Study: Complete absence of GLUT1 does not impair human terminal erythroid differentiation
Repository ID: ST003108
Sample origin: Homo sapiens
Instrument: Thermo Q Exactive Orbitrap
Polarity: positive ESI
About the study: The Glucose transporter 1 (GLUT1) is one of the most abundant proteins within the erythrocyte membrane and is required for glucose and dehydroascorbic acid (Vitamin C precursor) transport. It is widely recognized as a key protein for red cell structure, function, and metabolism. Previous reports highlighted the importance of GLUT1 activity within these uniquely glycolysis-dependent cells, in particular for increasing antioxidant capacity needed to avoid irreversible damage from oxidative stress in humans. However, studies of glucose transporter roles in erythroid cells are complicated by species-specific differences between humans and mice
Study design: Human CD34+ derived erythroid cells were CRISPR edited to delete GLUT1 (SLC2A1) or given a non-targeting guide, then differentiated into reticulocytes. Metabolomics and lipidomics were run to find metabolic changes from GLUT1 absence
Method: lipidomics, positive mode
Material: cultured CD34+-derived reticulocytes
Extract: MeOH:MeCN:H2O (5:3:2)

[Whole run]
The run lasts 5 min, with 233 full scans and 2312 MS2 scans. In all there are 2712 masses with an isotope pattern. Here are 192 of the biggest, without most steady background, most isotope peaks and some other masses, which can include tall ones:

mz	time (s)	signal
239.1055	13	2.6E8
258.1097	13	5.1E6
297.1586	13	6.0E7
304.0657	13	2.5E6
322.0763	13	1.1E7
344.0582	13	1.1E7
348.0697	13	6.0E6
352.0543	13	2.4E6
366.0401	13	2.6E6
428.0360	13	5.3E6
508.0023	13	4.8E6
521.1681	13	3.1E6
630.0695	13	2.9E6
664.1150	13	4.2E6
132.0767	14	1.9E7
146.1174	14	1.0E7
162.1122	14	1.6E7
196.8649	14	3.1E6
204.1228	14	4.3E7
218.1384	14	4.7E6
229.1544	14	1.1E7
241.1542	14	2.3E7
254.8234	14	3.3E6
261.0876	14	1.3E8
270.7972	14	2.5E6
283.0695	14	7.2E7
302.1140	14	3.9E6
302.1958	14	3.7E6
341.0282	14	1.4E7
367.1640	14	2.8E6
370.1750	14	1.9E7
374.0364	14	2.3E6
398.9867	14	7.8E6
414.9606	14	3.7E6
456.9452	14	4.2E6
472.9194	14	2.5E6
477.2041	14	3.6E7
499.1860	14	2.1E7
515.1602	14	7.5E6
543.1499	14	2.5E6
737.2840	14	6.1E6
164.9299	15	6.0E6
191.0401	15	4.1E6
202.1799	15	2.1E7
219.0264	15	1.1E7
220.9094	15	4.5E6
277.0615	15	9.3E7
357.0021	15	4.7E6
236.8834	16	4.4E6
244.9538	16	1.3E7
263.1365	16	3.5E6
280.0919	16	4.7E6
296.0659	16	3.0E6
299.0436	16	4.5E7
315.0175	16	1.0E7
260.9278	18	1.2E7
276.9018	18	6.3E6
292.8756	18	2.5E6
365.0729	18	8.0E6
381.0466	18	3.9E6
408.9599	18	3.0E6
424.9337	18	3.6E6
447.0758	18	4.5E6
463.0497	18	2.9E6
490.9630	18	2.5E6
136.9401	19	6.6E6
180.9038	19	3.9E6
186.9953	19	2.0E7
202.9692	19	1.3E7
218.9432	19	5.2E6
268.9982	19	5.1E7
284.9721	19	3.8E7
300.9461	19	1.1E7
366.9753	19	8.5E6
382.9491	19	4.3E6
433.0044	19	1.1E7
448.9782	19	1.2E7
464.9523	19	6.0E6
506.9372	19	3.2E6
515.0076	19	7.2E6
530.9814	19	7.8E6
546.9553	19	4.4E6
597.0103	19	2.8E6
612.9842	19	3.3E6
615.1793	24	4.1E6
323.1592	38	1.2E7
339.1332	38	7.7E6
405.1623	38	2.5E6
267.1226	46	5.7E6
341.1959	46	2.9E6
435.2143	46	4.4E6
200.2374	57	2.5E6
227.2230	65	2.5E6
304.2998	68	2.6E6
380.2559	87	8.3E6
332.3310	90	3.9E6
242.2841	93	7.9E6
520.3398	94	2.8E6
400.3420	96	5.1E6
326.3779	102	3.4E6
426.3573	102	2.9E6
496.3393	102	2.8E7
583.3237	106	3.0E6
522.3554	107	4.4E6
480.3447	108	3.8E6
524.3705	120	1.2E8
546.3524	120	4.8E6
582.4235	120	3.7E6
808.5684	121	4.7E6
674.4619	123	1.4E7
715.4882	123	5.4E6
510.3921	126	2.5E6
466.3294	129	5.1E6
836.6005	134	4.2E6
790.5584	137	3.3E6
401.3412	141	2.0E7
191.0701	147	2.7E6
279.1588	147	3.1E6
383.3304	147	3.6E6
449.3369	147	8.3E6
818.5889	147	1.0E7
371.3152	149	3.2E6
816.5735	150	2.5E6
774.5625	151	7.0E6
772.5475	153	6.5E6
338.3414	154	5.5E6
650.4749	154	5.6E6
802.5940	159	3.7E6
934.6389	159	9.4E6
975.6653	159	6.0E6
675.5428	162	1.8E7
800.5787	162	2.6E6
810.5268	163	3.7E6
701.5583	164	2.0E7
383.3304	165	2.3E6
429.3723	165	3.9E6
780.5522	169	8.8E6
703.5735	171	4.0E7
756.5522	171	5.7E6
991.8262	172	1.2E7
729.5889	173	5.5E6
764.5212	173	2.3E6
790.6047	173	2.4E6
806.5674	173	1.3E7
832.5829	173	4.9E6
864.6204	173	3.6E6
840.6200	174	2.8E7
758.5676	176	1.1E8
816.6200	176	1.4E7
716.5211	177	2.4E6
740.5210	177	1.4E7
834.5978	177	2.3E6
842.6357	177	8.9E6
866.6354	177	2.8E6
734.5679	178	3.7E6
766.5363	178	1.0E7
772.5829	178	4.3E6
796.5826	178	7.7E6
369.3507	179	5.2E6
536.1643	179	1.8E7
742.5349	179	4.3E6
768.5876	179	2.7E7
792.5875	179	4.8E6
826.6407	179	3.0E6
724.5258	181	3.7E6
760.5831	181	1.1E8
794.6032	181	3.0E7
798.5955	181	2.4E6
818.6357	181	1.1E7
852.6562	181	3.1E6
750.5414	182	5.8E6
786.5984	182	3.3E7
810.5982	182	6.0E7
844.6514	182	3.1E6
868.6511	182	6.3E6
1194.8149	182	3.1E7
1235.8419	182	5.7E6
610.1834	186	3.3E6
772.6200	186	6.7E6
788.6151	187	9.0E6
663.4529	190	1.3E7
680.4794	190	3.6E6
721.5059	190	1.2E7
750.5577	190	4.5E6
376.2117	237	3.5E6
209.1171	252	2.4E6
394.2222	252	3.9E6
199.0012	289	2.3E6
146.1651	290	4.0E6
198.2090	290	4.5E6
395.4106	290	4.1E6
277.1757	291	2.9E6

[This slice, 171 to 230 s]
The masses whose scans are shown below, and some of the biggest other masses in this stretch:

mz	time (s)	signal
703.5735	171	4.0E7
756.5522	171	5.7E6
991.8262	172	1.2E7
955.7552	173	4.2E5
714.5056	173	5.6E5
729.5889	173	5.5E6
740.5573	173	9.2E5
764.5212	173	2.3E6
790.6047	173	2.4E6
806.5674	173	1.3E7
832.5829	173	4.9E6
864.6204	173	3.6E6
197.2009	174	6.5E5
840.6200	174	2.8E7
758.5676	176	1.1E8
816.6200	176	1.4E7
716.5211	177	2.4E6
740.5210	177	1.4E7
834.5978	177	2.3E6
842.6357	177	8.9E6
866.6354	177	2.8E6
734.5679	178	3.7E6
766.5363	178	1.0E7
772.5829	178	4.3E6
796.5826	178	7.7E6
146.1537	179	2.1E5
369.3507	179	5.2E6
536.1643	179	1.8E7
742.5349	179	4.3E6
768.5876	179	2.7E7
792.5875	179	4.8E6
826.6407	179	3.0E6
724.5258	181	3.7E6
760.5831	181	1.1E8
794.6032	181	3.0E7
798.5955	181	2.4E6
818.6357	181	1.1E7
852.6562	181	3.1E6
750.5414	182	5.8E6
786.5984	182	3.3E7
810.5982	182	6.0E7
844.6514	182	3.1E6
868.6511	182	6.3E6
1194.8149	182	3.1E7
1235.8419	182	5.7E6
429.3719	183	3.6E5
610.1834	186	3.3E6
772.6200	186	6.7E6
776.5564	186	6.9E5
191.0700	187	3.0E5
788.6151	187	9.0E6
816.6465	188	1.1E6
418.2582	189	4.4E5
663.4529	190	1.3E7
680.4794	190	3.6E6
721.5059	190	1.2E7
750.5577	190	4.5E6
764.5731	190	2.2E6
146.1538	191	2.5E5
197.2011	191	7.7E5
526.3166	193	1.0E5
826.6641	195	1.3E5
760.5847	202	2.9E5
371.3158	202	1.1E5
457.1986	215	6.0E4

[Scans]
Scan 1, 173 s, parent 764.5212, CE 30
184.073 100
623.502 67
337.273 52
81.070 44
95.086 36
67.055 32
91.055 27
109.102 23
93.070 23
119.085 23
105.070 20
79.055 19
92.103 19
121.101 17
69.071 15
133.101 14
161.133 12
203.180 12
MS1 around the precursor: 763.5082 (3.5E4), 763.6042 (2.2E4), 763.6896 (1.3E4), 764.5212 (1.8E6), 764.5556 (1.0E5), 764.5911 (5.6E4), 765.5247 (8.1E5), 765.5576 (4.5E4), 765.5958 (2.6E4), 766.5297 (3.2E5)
Ion formula C43H75NO8P+; adduct and structure open. Class: Glycerophospholipids.
Fragment ions: 203.180: C15H23+; 184.073: C5H15NO4P+; 161.133: C12H17+; 133.101: C10H13+; 121.101: C9H13+; 119.085: C9H11+; 109.102: C8H13+; 105.070: C8H9+; 95.086: C7H11+; 93.070: C7H9+; 91.055: C7H7+; 81.070: C6H9+; 79.055: C6H7+; 69.071: C5H9+; 67.055: C5H7+

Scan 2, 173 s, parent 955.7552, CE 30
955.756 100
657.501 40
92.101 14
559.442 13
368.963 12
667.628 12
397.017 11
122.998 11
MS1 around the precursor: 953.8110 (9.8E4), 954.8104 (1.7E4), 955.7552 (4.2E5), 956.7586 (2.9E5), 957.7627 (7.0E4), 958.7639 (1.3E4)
Best ion formula, uncertain: C57H104NaO9+. This ion alone may not settle the call.

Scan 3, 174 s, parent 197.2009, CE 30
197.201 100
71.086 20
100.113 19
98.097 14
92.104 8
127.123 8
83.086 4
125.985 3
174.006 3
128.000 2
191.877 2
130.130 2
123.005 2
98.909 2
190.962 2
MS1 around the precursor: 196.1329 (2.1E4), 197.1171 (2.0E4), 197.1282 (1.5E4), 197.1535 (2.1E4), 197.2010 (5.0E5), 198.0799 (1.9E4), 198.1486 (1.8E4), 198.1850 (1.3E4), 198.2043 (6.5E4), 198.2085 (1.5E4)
Ion formula C12H25N2+; adduct and structure open.
Fragment ions: 197.201: C12H25N2+ (precursor); 127.123: C7H15N2+ (C5H10 lost); 100.113: C6H14N+ (C6H11N lost); 98.097: C6H12N+ (C6H13N lost); 83.086: C6H11+; 71.086: C5H11+

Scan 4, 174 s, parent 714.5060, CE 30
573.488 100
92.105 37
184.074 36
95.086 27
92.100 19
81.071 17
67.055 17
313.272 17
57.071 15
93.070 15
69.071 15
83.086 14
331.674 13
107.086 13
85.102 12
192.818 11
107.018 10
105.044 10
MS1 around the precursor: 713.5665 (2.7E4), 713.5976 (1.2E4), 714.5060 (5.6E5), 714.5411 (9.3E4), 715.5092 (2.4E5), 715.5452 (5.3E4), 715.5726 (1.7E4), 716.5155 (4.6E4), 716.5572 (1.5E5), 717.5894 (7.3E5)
Ion formula C39H73NO8P+; adduct and structure open. Class: Glycerophospholipids.
Fragment ions: 573.488: C37H65O4+; 184.074: C5H15NO4P+; 107.086: C8H11+; 95.086: C7H11+; 93.070: C7H9+; 85.102: C6H13+; 83.086: C6H11+; 81.071: C6H9+; 69.071: C5H9+; 67.055: C5H7+; 57.071: C4H9+

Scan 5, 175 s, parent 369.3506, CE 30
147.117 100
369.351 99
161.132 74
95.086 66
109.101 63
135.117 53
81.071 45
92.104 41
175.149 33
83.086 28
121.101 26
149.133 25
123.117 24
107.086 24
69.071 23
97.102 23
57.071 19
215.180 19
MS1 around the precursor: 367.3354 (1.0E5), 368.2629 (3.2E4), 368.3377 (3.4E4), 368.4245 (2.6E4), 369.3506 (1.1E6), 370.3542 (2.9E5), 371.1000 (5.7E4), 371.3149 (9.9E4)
Ion formula C27H45+; adduct and structure open. Class: Steroids and steroid derivatives.
Fragment ions: 369.351: C27H45+ (precursor); 215.180: C16H23+; 175.149: C13H19+; 161.132: C12H17+; 149.133: C11H17+; 147.117: C11H15+; 135.117: C10H15+; 123.117: C9H15+; 121.101: C9H13+; 109.101: C8H13+; 107.086: C8H11+; 97.102: C7H13+; 95.086: C7H11+; 83.086: C6H11+; 81.071: C6H9+; 69.071: C5H9+; 57.071: C4H9+

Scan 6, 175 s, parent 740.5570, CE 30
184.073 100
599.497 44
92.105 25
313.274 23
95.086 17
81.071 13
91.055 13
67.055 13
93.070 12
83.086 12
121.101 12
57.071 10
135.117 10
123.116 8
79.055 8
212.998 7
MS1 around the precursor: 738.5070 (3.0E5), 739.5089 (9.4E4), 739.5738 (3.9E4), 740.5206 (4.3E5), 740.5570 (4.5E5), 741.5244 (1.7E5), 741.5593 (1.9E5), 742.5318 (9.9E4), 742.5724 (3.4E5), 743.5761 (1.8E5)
Ion formula C40H80NNaO7P+; adduct and structure open. Class: Glycerophospholipids. This ion alone may not settle the call.
Fragment ions: 313.274: C19H37O3+; 135.117: C10H15+; 123.116: C9H15+; 121.101: C9H13+; 95.086: C7H11+; 93.070: C7H9+; 91.055: C7H7+; 83.086: C6H11+; 81.071: C6H9+; 79.055: C6H7+; 67.055: C5H7+; 57.071: C4H9+

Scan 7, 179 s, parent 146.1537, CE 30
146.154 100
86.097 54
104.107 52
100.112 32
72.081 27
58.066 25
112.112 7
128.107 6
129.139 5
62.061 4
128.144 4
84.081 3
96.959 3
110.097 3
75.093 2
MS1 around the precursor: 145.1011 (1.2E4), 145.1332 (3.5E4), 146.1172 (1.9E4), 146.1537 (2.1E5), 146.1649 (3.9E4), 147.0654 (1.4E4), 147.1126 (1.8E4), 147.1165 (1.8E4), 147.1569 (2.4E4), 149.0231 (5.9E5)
C8H20NO+; most likely C8H19NO as [M+H]+. No structure assigned. Class: Organonitrogen compounds.
Structure candidates for C8H19NO [M+H]+, most likely first: N-ethyl-N-propylpropan-1-amine oxide, CCC[N+]([O-])(CC)CCC: 0.31; CCCC[N+](C)([O-])CCC (in silico): 0.06; none of these: 0.63
Fragment ions: 146.154: C8H20NO+ (precursor); 128.144: C8H18N+ (H2O lost); 112.112: C7H14N+; 104.107: C5H14NO+ (C3H6 lost); 100.112: C6H14N+ (C2H6O lost); 86.097: C5H12N+ (C3H8O lost); 84.081: C5H10N+; 72.081: C4H10N+ (C4H10O lost); 62.061: C2H8NO+ (C6H12 lost); 58.066: C3H8N+ (C5H12O lost)

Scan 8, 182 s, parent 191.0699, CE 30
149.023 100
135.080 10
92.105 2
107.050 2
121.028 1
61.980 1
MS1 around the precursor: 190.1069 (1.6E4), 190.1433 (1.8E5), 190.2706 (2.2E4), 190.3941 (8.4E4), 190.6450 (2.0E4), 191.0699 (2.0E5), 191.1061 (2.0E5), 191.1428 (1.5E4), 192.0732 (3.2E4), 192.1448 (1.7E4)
Ion formula C11H11O3+; adduct and structure open.
Structure candidates for C11H12O4 [M+H-H2O]+, most likely first: 2-propoxycarbonylbenzoic acid, CCCOC(=O)c1ccccc1C(=O)O: 0.24; none of these: 0.76
Fragment ions: 149.023: C8H5O3+ (C3H6 lost); 135.080: C9H11O+ (C2O2 lost)

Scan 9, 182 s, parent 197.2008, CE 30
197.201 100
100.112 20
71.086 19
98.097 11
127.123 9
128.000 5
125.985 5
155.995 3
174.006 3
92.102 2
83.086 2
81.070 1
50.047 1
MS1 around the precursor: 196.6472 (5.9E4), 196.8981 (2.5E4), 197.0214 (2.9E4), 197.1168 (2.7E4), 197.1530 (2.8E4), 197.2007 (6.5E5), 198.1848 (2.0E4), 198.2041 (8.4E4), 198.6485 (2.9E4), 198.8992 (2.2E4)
Ion formula C12H25N2+; adduct and structure open.
Fragment ions: 197.201: C12H25N2+ (precursor); 127.123: C7H15N2+ (C5H10 lost); 100.112: C6H14N+ (C6H11N lost); 98.097: C6H12N+ (C6H13N lost); 83.086: C6H11+; 81.070: C6H9+; 71.086: C5H11+

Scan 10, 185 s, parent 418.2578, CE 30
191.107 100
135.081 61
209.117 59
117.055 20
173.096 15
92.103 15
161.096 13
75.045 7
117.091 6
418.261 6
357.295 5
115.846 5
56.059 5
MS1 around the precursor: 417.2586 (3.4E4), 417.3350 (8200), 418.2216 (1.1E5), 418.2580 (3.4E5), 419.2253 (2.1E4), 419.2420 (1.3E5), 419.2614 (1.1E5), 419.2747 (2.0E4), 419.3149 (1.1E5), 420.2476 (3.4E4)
C24H36NO5+; most likely C24H32O5 as [M+NH4]+. No structure assigned. Class: Benzene and substituted derivatives.
Structure candidates for C24H32O5 [M+NH4]+, most likely first: CCCOCC(O)COc1ccc(C(C)(C)c2ccc(OCC3CO3)cc2)cc1: 0.27; CC(C)OCC(O)COc1ccc(C(C)(C)c2ccc(OCC3CO3)cc2)cc1 (in silico): 0.16; none of these: 0.57
Fragment ions: 418.261: C24H36NO5+ (precursor); 209.117: C12H17O3+; 191.107: C12H15O2+; 173.096: C12H13O+; 161.096: C11H13O+; 135.081: C9H11O+; 117.091: C6H13O2+; 117.055: C5H9O3+; 75.045: C3H7O2+

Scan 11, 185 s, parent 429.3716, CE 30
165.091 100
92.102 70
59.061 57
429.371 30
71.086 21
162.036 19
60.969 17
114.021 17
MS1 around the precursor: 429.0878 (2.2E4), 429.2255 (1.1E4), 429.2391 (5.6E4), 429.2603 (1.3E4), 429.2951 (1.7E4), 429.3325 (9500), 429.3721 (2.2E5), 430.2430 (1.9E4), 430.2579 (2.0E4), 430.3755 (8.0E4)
Best ion formula, uncertain: C29H49O2+. This scan alone may not settle the call. Some main peaks are unassigned, so the spectrum may be mixed.

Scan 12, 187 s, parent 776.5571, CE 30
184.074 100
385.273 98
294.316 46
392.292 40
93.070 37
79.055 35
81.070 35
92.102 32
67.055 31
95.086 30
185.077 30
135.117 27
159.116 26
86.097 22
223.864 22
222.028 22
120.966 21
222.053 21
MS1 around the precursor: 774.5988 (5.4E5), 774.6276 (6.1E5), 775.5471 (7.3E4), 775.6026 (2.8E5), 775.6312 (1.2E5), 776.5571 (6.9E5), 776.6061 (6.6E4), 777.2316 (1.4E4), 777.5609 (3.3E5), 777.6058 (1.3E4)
Ion formula C45H79NO7P+; adduct and structure open.
Fragment ions: 392.292: C20H43NO4P+; 385.273: C18H42O6P+; 294.316: C20H40N+; 222.053: C7H13NO5P+; 184.074: C5H15NO4P+; 159.116: C12H15+; 135.117: C10H15+; 95.086: C7H11+; 93.070: C7H9+; 86.097: C5H12N+; 81.070: C6H9+; 79.055: C6H7+; 67.055: C5H7+

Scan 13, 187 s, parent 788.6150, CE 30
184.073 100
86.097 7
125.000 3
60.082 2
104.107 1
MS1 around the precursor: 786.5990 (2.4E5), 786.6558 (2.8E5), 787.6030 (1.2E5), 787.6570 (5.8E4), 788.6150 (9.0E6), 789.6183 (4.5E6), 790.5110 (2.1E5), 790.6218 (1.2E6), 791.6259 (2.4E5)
PC 36:1, C44H86NO8P, [M+H]+; phosphatidylcholine by its class-specific fragments.
Fragment ions: 184.073: C5H15NO4P+; 86.097: C5H12N+

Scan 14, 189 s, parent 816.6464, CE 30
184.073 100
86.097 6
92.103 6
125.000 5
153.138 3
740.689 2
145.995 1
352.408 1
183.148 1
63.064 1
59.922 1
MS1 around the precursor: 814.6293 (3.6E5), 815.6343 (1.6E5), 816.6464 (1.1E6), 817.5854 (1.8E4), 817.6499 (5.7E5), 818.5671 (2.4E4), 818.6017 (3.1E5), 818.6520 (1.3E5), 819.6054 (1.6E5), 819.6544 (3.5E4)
phosphatidylcholine; PC 38:1; C46H90NO8P; [M+H]+. Only the total of carbons and double bonds is known.
Fragment ions: 184.073: C5H15NO4P+; 125.000: C2H6O4P+; 86.097: C5H12N+

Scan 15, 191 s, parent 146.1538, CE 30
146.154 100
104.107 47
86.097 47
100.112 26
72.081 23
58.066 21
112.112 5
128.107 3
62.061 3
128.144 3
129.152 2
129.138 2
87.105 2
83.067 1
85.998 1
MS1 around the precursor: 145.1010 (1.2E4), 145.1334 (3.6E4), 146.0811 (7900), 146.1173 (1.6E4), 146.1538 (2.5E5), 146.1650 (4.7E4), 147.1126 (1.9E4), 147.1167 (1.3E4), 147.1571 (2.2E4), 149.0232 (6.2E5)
C8H20NO+; most likely C8H19NO as [M+H]+. No structure assigned. Class: Organonitrogen compounds.
Structure candidates for C8H19NO [M+H]+, most likely first: N-ethyl-N-propylpropan-1-amine oxide, CCC[N+]([O-])(CC)CCC: 0.31; CCCC[N+](C)([O-])CCC (in silico): 0.06; none of these: 0.63
Fragment ions: 146.154: C8H20NO+ (precursor); 128.144: C8H18N+ (H2O lost); 112.112: C7H14N+; 104.107: C5H14NO+ (C3H6 lost); 100.112: C6H14N+ (C2H6O lost); 86.097: C5H12N+ (C3H8O lost); 72.081: C4H10N+ (C4H10O lost); 62.061: C2H8NO+ (C6H12 lost); 58.066: C3H8N+ (C5H12O lost)

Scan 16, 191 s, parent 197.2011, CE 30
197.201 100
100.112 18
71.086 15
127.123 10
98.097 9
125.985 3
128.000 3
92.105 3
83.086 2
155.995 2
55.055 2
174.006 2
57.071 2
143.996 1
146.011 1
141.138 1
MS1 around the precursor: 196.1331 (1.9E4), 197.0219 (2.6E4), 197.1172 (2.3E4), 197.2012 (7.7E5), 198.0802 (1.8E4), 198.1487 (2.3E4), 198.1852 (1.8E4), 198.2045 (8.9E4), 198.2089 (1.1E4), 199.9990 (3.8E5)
Ion formula C12H25N2+; adduct and structure open.
Fragment ions: 197.201: C12H25N2+ (precursor); 127.123: C7H15N2+ (C5H10 lost); 100.112: C6H14N+ (C6H11N lost); 98.097: C6H12N+ (C6H13N lost); 83.086: C6H11+; 71.086: C5H11+; 57.071: C4H9+; 55.055: C4H7+

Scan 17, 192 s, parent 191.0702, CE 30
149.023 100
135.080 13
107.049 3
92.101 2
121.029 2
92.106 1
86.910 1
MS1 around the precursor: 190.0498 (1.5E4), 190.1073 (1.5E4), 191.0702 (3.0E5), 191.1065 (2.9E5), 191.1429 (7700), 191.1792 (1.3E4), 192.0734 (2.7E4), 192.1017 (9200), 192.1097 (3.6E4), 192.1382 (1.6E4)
Ion formula C11H11O3+; adduct and structure open.
Structure candidates for C11H12O4 [M+H-H2O]+, most likely first: 2-propoxycarbonylbenzoic acid, CCCOC(=O)c1ccccc1C(=O)O: 0.34; none of these: 0.66
Fragment ions: 149.023: C8H5O3+ (C3H6 lost); 135.080: C9H11O+ (C2O2 lost)

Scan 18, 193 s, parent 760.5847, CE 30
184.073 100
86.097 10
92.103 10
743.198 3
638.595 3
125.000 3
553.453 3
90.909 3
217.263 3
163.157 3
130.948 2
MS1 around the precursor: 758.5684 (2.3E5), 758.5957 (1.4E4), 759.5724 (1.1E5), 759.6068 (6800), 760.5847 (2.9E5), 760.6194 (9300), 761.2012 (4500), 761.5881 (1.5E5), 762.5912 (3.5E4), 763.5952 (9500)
Fragments are those of a phosphatidylcholine. Mass fits PC 34:1, C42H82NO8P, as [M+H]+. Only the total of carbons and double bonds is known.
Fragment ions: 184.073: C5H15NO4P+; 86.097: C5H12N+

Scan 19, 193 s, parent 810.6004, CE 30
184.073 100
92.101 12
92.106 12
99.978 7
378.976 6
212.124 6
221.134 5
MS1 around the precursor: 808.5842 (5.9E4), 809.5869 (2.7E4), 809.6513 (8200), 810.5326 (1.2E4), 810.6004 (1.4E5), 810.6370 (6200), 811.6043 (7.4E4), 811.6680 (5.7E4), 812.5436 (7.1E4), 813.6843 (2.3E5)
PC 38:4, C46H84NO8P, [M+H]+; phosphatidylcholine by its class-specific fragments.
Fragment ions: 221.134: C17H17+; 184.073: C5H15NO4P+

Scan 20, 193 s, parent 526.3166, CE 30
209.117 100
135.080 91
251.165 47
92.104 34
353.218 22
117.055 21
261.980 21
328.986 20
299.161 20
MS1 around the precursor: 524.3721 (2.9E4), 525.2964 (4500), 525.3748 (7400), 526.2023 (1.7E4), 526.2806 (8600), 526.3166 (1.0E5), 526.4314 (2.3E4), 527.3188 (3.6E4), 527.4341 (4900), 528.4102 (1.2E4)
C31H44NO6+; most likely C31H40O6 as [M+NH4]+. No structure assigned. Class: Benzene and substituted derivatives.
Structure candidates for C31H40O6 [M+NH4]+, most likely first: CC(C)OCC(O)COc1ccc(C(C)(C)c2ccc(OCC(O)COCc3ccccc3)cc2)cc1 (in silico): 0.21; none of these: 0.79
Fragment ions: 251.165: C15H23O3+; 209.117: C12H17O3+; 135.080: C9H11O+; 117.055: C5H9O3+

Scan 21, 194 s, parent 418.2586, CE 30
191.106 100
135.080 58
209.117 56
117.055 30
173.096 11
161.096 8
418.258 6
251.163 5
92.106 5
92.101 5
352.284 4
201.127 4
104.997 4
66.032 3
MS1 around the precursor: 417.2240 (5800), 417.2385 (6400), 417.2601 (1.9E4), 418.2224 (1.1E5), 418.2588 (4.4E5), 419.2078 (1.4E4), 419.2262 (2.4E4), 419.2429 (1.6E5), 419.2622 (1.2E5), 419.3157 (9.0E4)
C24H36NO5+; most likely C24H32O5 as [M+NH4]+. No structure assigned.
Structure candidates for C24H32O5 [M+NH4]+, most likely first: CCCOCC(O)COc1ccc(C(C)(C)c2ccc(OCC3CO3)cc2)cc1: 0.27; CC(C)OCC(O)COc1ccc(C(C)(C)c2ccc(OCC3CO3)cc2)cc1 (in silico): 0.16; none of these: 0.57
Fragment ions: 418.258: C24H36NO5+ (precursor); 209.117: C12H17O3+; 191.106: C12H15O2+; 173.096: C12H13O+; 161.096: C11H13O+; 135.080: C9H11O+; 117.055: C5H9O3+

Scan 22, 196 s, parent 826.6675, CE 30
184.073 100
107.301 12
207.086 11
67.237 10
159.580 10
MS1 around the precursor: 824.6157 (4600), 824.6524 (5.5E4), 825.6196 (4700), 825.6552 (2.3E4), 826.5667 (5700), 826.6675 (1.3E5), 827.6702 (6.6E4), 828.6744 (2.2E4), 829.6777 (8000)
C48H93NO7P+; most likely C48H92NO7P as [M+H]+. No structure assigned. Class: Glycerophospholipids. This scan alone may not settle the call.
Fragment ions: 184.073: C5H15NO4P+

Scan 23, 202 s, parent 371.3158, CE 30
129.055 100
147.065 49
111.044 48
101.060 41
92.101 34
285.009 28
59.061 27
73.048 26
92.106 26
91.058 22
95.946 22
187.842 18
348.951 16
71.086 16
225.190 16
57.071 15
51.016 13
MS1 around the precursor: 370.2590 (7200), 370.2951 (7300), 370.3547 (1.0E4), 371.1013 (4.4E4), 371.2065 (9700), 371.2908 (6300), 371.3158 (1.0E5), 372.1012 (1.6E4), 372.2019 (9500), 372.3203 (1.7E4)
Ion formula C22H43O4+; adduct and structure open.
Fragment ions: 147.065: C6H11O4+; 129.055: C6H9O3+; 111.044: C6H7O2+; 101.060: C5H9O2+; 71.086: C5H11+; 57.071: C4H9+

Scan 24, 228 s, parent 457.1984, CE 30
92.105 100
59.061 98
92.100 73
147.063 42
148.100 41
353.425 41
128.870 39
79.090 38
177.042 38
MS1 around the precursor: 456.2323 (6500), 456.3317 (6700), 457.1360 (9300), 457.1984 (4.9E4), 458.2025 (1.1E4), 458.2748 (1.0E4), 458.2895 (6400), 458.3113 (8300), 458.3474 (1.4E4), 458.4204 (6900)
Ion formula C24H34KO6+; adduct and structure open. This ion alone may not settle the call. Some main peaks are unassigned, so the spectrum may be mixed.

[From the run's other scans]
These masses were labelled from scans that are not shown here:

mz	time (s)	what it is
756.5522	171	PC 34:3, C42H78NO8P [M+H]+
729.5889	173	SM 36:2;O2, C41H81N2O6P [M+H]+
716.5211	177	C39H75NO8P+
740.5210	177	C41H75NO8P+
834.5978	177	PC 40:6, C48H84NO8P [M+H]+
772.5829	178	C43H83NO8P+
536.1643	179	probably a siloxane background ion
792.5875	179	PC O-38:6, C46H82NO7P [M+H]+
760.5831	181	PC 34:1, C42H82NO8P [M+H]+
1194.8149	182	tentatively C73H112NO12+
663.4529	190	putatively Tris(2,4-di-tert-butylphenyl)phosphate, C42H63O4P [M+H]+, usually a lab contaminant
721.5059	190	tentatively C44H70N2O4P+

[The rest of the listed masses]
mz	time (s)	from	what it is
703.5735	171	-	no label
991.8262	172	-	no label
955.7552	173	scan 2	tentatively C57H104NaO9+
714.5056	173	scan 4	C39H73NO8P+
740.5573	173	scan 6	probably C40H80NNaO7P+
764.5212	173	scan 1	C43H75NO8P+
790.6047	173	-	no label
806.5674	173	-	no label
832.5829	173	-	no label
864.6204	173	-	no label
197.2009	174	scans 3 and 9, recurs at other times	C12H25N2+ (perhaps background, or a peak's tail)
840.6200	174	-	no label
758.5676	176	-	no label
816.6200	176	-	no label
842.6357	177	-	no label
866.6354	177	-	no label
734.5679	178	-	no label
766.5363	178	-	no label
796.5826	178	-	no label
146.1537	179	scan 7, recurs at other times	probably C8H19NO [M+H]+ (perhaps background, or a peak's tail)
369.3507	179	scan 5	C27H45+
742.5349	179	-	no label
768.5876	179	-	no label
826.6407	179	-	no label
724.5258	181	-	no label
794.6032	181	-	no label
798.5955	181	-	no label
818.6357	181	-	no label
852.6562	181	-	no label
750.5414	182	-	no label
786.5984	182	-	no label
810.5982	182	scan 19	PC 38:4, C46H84NO8P [M+H]+
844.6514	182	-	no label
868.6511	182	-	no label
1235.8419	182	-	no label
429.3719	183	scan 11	tentatively C29H49O2+ (the spectrum may be mixed)
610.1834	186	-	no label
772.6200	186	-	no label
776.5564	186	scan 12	C45H79NO7P+
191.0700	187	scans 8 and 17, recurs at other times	C11H11O3+ (perhaps background, or a peak's tail)
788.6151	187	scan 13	PC 36:1, C44H86NO8P [M+H]+
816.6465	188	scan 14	PC 38:1, C46H90NO8P [M+H]+
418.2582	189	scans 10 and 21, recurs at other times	probably C24H32O5 [M+NH4]+ (perhaps background, or a peak's tail)
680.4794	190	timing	probably [M+NH4]+ of the molecule that gives 663.4529 (putatively Tris(2,4-di-tert-butylphenyl)phosphate), usually a lab contaminant
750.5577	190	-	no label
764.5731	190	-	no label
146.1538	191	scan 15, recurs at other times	probably C8H19NO [M+H]+ (perhaps background, or a peak's tail)
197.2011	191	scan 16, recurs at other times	C12H25N2+ (perhaps background, or a peak's tail)
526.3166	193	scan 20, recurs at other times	probably C31H40O6 [M+NH4]+ (perhaps background, or a peak's tail)
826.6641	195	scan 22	probably C48H92NO7P [M+H]+
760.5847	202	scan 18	PC 34:1, C42H82NO8P [M+H]+
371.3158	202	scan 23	C22H43O4+
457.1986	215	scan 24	probably C24H34KO6+ (the spectrum may be mixed)

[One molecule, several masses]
- At 190 s, 2 masses probably come from one molecule, putatively Tris(2,4-di-tert-butylphenyl)phosphate (C42H63O4P), usually a lab contaminant: 663.4529 [M+H]+ and 680.4794 [M+NH4]+.